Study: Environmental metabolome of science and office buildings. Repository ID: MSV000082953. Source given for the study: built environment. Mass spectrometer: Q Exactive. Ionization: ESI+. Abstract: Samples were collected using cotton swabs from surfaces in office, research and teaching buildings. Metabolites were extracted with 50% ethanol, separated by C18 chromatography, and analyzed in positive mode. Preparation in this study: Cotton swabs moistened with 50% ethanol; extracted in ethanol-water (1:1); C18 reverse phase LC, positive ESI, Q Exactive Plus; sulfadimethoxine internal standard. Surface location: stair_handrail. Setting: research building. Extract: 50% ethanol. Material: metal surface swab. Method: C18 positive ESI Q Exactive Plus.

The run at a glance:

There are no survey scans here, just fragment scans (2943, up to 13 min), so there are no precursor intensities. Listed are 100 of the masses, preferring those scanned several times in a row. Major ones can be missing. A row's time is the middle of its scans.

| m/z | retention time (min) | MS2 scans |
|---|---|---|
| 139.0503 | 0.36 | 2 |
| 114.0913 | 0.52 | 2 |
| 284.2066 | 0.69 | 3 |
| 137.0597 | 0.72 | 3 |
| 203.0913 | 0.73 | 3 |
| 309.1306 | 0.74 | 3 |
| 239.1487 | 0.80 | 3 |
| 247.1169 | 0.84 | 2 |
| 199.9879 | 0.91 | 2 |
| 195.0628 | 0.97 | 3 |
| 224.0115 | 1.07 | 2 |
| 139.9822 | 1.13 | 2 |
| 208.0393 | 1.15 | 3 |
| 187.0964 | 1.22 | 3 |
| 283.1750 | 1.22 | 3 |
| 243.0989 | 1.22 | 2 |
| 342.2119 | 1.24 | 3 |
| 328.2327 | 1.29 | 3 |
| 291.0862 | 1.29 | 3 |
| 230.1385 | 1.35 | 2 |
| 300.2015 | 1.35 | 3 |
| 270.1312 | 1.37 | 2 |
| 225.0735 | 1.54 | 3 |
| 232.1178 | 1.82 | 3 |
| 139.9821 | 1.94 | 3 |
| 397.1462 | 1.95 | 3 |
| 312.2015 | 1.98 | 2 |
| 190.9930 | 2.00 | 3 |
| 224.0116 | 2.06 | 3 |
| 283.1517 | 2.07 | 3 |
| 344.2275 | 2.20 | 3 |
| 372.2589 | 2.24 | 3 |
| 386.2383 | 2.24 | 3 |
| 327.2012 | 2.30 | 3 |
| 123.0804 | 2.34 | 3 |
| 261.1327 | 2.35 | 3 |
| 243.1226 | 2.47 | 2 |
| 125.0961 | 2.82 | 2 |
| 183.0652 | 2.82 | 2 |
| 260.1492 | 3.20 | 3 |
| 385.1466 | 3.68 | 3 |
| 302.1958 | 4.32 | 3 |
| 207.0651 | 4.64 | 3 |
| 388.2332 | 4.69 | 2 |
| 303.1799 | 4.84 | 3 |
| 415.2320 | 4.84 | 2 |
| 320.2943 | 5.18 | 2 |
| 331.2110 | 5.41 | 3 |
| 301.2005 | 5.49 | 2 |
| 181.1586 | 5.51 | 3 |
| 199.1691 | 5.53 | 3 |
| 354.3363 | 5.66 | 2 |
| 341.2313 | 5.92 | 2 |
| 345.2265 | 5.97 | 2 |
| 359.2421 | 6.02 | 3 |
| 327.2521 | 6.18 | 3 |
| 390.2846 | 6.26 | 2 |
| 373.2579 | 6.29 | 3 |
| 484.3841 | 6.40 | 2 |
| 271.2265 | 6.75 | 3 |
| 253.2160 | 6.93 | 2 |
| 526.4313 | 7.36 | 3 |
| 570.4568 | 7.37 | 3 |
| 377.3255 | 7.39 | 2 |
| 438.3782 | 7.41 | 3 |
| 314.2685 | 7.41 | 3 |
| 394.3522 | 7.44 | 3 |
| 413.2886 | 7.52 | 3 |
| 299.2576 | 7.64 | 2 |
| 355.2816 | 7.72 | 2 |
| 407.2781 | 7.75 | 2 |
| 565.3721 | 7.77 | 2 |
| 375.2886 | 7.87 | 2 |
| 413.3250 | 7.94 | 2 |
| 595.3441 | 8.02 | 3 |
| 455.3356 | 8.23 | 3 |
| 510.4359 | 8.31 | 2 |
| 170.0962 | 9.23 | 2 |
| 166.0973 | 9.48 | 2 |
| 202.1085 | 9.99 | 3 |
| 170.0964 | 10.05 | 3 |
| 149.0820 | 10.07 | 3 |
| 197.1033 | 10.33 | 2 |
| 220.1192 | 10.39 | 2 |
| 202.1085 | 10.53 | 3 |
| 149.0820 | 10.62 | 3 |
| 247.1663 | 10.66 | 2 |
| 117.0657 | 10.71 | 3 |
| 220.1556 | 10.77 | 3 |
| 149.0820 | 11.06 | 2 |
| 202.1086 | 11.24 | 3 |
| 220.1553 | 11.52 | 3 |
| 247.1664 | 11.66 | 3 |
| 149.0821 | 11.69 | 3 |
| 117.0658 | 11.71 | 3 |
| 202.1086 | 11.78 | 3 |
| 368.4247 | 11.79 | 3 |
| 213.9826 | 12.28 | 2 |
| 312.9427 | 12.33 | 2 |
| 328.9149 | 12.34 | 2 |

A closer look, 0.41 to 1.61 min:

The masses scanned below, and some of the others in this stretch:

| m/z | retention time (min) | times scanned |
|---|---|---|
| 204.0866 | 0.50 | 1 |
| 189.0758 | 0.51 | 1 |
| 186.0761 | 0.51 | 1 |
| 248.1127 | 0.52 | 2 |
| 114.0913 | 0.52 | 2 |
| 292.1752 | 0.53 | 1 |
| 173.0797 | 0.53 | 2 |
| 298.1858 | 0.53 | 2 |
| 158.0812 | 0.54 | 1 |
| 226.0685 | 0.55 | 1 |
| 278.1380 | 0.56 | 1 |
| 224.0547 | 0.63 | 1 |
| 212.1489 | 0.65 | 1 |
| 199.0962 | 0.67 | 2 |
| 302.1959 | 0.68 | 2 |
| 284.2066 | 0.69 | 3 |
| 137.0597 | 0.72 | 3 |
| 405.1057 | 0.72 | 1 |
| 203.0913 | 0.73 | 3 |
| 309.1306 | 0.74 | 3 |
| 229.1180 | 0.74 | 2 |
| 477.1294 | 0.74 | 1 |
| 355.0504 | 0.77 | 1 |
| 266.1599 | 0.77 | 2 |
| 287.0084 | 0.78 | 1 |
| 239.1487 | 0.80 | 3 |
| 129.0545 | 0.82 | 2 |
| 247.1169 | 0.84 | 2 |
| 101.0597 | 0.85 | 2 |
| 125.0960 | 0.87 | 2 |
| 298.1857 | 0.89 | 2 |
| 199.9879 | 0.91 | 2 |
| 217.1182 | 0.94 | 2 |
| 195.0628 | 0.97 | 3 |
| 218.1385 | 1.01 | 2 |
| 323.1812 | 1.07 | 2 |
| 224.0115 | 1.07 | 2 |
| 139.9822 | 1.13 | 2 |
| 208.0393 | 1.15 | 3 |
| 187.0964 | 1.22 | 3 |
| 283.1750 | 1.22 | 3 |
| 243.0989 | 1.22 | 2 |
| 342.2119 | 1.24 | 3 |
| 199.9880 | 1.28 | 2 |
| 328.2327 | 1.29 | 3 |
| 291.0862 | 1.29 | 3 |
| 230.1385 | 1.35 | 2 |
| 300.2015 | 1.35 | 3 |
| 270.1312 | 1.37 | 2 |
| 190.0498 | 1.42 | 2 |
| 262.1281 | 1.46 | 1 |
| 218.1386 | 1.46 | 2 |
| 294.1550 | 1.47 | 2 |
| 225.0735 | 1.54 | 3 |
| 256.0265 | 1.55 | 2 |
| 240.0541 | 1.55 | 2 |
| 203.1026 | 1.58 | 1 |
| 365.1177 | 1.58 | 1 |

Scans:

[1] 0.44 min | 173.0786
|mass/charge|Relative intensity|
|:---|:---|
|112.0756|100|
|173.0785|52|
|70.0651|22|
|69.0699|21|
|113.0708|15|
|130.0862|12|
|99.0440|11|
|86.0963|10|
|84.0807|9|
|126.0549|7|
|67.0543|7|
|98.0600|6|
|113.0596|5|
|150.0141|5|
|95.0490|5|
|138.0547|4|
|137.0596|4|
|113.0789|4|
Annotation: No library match. Formula: undetermined. Small ions: 126.0549 C6H8NO2+, 113.0708 C5H9N2O+, 99.0440 C5H7O2+, 98.0600 C5H8NO+, 70.0651 C4H8N+. Possible markers: 70.0651 (proline immonium).

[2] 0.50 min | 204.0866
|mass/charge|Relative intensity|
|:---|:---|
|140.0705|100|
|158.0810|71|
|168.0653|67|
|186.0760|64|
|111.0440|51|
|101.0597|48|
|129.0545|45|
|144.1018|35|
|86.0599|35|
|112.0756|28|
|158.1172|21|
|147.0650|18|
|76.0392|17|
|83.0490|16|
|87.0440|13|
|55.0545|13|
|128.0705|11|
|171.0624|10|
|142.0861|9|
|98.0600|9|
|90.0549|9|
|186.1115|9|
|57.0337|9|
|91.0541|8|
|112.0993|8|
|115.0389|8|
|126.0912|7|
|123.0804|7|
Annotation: Peaks explained: 186.0760 C8H12NO4+, 168.0653 C8H10NO3+, 158.0810 C7H12NO3+, 140.0705 C7H10NO2+, 111.0440 C6H7O2+, 101.0597 C5H9O2+. Likely formula C8H13NO5 ([M+H]+, ion C8H14NO5+). (p = 0.98) Class: Carboxylic acids and derivatives.

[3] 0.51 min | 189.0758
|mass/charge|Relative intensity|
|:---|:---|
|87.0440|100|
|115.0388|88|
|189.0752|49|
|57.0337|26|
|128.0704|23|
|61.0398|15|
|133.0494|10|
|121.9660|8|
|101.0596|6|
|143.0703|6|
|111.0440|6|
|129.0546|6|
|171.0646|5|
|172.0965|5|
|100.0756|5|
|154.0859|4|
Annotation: Assigned ions: 143.0703 C7H11O3+, 133.0494 C5H9O4+, 115.0388 C5H7O3+, 101.0596 C5H9O2+, 87.0440 C4H7O2+, 57.0337 C3H5O+. Composition C8H13O5+; not identified further. (p = 0.97)

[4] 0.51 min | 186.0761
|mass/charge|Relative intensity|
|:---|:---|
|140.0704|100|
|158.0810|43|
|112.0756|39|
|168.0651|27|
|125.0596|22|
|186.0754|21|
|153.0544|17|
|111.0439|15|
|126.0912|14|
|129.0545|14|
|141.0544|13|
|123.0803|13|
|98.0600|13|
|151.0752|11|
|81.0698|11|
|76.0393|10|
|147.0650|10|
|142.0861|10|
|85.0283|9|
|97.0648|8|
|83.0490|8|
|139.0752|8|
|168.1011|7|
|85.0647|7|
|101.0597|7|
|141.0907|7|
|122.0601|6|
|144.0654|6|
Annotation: Elutes with scan 2, and the two masses fit one molecule, C8H13NO5, as [M+H]+ there and [M+H-H2O]+ here. The ion is then C8H12NO4+.

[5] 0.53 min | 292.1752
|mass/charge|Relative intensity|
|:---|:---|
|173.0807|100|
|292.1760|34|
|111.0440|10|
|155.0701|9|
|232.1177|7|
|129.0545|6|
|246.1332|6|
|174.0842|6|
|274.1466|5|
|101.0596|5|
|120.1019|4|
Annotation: Assigned ions: 173.0807 C8H13O4+, 155.0701 C8H11O3+, 111.0440 C6H7O2+. Composition C13H26NO6+; not identified further. (p = 0.94)

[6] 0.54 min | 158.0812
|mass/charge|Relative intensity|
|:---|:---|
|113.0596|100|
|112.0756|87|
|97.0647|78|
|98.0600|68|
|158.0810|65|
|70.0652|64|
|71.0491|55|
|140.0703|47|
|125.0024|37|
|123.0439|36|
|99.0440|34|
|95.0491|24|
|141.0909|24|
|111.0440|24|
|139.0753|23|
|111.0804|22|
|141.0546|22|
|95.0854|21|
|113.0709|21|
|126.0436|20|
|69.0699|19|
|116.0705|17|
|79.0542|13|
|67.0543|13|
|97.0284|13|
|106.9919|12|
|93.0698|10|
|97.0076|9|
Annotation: Assigned ions: 113.0596 C6H9O2+, 112.0756 C6H10NO+, 97.0647 C6H9O+. Composition C7H12NO3+; not identified further. (p = 0.99)

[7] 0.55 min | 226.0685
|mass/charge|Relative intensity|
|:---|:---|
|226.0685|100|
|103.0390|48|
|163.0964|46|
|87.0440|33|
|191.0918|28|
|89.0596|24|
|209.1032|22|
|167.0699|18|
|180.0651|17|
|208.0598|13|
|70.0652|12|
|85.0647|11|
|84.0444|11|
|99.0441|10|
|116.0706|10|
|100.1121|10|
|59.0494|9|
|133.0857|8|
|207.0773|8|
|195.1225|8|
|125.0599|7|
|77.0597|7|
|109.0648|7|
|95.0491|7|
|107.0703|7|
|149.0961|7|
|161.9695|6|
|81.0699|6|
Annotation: Elutes with scan 2, and the two masses fit one molecule, C8H13NO5, as [M+H]+ there and [M+Na]+ here. That would make the ion C8H13NNaO5+.

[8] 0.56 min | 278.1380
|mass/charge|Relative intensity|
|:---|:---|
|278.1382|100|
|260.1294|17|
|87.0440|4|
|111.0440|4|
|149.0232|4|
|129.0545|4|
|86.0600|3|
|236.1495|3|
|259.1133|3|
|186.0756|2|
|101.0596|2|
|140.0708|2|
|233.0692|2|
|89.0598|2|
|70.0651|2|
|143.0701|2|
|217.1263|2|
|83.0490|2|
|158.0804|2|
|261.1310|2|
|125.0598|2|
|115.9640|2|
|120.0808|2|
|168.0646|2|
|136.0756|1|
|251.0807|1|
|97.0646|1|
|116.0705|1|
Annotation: Best ion formula, uncertain: C15H20NO4+. This scan alone may not settle the call. (p = 0.83)

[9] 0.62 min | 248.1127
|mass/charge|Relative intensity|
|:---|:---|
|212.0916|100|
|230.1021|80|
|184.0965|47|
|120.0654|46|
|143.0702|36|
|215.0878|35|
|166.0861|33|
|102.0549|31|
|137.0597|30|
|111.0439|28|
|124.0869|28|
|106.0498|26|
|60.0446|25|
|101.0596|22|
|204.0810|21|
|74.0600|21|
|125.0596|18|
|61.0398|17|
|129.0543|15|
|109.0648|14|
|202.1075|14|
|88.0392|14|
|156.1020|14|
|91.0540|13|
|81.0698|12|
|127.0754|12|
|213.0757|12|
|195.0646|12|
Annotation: Peaks explained: 230.1021 C10H16NO5+, 212.0916 C10H14NO4+, 184.0965 C9H14NO3+. Likely formula C10H17NO6 ([M+H]+, ion C10H18NO6+). (p = 0.98)

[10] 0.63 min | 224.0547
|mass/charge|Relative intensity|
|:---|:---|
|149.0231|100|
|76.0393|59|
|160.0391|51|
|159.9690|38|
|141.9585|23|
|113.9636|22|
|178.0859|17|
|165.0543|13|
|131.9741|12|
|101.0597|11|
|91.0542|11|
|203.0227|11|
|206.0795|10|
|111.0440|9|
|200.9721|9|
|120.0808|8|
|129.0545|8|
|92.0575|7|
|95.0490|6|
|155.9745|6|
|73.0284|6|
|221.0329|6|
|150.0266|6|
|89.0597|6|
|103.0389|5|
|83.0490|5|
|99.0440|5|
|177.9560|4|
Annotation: Fragment formulas: 160.0391 C9H6NO2+, 149.0231 C8H5O3+, 76.0393 C2H6NO2+. Likely formula C10H9NO5 ([M+H]+, ion C10H10NO5+). (p = 0.98). Class: Carboxylic acids and derivatives.
Ranked candidates for C10H9NO5 [M+H]+: 2-(carboxymethylcarbamoyl)benzoic acid, O=C(O)CNC(=O)c1ccccc1C(=O)O (0.49); 2-(1,1-dihydroxy-3-oxoisoindol-2-yl)acetic acid, O=C(O)CN1C(=O)c2ccccc2C1(O)O (0.03); something else (0.48)

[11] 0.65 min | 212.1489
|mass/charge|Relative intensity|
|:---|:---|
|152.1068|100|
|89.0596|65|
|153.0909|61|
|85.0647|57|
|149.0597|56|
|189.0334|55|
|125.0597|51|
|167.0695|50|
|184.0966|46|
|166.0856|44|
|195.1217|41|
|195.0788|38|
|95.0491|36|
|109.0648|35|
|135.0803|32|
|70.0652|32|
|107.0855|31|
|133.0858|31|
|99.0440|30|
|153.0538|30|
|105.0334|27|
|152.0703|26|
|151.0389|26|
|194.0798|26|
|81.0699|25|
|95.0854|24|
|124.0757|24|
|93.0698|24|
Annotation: Assigned ions: 89.0596 C4H9O2+, 85.0647 C5H9O+. Best ion formula, uncertain: C8H22NO5+. Much of the strong signal is not assigned to this ion.

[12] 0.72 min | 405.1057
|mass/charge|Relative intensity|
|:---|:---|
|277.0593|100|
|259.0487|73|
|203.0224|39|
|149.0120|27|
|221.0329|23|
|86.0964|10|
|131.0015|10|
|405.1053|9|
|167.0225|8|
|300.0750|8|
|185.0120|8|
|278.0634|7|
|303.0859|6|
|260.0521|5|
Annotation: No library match. Formula: undetermined. Precursor loses C6H10O4 to 259.0487. Small ions: 86.0964 C5H12N+.

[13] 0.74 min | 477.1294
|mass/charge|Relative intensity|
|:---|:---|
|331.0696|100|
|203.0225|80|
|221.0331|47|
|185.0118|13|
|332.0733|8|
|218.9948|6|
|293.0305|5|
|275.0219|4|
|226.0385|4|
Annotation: Likely metal adduct ion. (p = 0.73)

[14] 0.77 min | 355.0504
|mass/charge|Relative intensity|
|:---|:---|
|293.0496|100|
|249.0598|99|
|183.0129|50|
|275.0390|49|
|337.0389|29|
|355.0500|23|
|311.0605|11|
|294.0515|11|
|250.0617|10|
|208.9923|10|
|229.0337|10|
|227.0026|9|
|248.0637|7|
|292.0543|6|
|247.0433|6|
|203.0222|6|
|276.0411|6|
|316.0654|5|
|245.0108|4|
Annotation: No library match. Formula: undetermined. Precursor loses H2O to 337.0389, CO2 to 311.0605.

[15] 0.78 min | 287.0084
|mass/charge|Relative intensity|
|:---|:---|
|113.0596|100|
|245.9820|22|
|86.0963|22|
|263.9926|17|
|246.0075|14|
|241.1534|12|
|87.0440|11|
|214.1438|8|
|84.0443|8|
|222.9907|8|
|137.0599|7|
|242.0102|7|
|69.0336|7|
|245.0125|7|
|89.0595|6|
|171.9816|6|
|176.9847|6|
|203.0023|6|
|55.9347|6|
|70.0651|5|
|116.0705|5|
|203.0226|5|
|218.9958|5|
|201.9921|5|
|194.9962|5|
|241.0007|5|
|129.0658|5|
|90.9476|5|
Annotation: Probably not a sample metabolite as such: iron adduct ion, FeC6H16N2O5Cl+. (p = 0.78)

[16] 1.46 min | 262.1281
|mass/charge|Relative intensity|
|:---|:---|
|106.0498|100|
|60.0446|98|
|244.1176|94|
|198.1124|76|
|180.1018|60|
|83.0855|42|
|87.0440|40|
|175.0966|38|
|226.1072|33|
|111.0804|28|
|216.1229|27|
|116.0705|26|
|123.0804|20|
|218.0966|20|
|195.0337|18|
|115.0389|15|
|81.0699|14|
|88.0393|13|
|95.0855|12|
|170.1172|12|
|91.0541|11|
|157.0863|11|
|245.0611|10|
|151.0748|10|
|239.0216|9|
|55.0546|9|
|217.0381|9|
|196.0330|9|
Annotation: Fragment formulas: 244.1176 C11H18NO5+, 198.1124 C10H16NO3+, 106.0498 C3H8NO3+, 60.0446 C2H6NO+. Likely formula C11H19NO6 ([M+H]+, ion C11H20NO6+). (p = 0.98).
Ranked candidates for C11H19NO6 [M+H]+: O=C(O)CCCCCCC(=O)NC(CO)C(=O)O (in silico) (0.18); something else (0.82)

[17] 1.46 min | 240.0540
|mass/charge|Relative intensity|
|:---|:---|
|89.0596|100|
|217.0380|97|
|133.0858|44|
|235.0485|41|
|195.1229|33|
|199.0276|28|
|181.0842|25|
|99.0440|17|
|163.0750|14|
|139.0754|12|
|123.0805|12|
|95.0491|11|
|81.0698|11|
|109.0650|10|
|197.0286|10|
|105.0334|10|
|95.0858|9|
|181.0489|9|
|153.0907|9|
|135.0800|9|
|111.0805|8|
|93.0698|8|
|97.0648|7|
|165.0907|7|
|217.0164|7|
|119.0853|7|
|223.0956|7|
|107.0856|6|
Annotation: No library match. Formula: undetermined. Small ions: 133.0858 C6H13O3+, 123.0805 C8H11O+, 99.0440 C5H7O2+, 95.0491 C6H7O+, 89.0596 C4H9O2+. Possible markers: 133.0858 (polyethylene glycol unit), 89.0596 (polyethylene glycol unit).

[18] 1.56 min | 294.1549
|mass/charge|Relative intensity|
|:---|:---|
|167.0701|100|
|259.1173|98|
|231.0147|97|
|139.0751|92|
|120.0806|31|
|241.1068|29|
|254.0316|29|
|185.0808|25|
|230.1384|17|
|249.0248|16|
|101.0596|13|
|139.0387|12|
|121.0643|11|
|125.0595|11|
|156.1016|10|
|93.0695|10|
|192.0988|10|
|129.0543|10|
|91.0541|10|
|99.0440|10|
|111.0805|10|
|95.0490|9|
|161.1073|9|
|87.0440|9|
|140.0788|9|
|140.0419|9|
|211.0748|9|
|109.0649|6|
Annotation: Peaks explained: 259.1173 C12H19O6+, 241.1068 C12H17O5+, 230.1384 C11H20NO4+, 185.0808 C9H13O4+, 167.0701 C9H11O3+, 139.0751 C8H11O2+. Composition C12H24NO7+; not identified further. (p = 0.99)

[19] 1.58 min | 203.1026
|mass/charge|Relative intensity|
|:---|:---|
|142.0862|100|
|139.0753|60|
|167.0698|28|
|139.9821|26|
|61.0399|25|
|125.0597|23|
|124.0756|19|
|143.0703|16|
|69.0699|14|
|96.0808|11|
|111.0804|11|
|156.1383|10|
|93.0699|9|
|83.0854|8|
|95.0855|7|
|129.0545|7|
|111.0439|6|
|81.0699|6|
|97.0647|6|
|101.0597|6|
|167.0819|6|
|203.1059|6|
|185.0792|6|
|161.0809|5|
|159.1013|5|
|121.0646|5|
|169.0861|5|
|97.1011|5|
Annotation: Fragments: 142.0862 C7H12NO2+, 125.0597 C7H9O2+, 124.0756 C7H10NO+. Likely formula C8H14N2O4 ([M+H]+, ion C8H15N2O4+). (p = 0.78)

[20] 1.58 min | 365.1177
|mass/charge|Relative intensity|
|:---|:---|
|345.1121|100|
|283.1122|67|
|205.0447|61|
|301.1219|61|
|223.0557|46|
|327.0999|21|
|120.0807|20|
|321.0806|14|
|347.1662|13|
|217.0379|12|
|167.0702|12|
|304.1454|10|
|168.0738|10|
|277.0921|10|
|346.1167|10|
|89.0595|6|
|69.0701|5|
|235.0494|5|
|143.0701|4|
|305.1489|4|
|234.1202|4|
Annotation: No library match. Formula: undetermined. Precursor loses HF to 345.1121. Small ions: 120.0807 C8H10N+, 89.0595 C4H9O2+, 69.0701 C5H9+. Possible markers: 120.0807 (phenylalanine immonium).

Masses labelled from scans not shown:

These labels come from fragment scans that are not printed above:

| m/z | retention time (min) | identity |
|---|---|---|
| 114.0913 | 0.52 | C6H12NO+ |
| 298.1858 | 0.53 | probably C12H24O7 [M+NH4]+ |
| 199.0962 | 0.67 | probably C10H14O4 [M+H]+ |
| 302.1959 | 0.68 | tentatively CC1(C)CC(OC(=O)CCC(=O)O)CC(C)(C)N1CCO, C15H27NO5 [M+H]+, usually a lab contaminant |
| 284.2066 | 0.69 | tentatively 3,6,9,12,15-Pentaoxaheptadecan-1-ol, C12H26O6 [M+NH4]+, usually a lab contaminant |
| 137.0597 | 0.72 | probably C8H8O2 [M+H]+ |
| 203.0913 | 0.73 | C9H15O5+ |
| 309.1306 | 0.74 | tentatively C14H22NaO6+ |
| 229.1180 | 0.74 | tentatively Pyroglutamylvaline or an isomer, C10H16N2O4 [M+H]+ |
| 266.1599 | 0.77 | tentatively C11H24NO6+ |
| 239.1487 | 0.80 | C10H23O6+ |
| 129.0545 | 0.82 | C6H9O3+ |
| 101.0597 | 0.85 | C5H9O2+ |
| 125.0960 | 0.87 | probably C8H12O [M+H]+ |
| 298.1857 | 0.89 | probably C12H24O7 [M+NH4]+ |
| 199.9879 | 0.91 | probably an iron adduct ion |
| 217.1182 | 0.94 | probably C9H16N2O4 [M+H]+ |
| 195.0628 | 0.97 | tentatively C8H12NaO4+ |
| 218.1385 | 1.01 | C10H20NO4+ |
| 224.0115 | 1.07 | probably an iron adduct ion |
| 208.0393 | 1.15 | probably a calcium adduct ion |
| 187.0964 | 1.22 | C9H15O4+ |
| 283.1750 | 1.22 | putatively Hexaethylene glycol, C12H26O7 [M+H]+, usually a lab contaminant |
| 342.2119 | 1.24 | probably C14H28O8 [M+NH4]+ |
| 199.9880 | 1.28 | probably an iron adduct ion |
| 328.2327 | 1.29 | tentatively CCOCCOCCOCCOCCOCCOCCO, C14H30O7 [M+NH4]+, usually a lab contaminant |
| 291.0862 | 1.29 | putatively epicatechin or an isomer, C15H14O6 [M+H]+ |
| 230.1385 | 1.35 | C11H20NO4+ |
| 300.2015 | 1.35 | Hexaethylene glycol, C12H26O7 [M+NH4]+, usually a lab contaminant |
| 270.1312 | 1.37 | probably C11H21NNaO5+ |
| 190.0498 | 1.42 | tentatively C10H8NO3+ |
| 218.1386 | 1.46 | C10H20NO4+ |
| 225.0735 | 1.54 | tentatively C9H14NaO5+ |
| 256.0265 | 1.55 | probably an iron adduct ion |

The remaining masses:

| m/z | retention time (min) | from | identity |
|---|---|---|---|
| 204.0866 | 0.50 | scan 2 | probably C8H13NO5 [M+H]+ |
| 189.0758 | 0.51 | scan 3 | C8H13O5+ |
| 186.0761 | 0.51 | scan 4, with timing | probably [M+H-H2O]+ of the molecule that gives 204.0866 (C8H13NO5) |
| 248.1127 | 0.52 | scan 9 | probably C10H17NO6 [M+H]+ |
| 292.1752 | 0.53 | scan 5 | C13H26NO6+ |
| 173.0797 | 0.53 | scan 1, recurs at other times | unknown (perhaps background, or a peak's tail) |
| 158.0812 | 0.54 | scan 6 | C7H12NO3+ |
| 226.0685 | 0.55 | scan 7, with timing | probably [M+Na]+ of the molecule that gives 204.0866 (C8H13NO5) |
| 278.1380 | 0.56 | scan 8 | tentatively C15H20NO4+ |
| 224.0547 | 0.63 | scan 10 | probably C10H9NO5 [M+H]+ |
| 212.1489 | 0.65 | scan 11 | tentatively C8H22NO5+ (the spectrum may be mixed) |
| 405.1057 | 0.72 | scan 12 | unknown |
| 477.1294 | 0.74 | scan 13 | probably a metal adduct ion |
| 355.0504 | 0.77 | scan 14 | unknown |
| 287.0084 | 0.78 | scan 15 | probably an iron adduct ion |
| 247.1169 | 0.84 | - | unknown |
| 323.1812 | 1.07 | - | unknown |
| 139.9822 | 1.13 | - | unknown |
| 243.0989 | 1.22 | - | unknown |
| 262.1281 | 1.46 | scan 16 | probably C11H19NO6 [M+H]+ |
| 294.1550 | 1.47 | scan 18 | C12H24NO7+ |
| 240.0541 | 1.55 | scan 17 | unknown |
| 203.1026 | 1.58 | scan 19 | probably C8H14N2O4 [M+H]+ |
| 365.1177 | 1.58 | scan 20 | unknown |

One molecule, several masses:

- At 0.50 min, 3 masses probably come from one molecule, C8H13NO5: 204.0866 [M+H]+, 226.0685 [M+Na]+ and 186.0761 [M+H-H2O]+.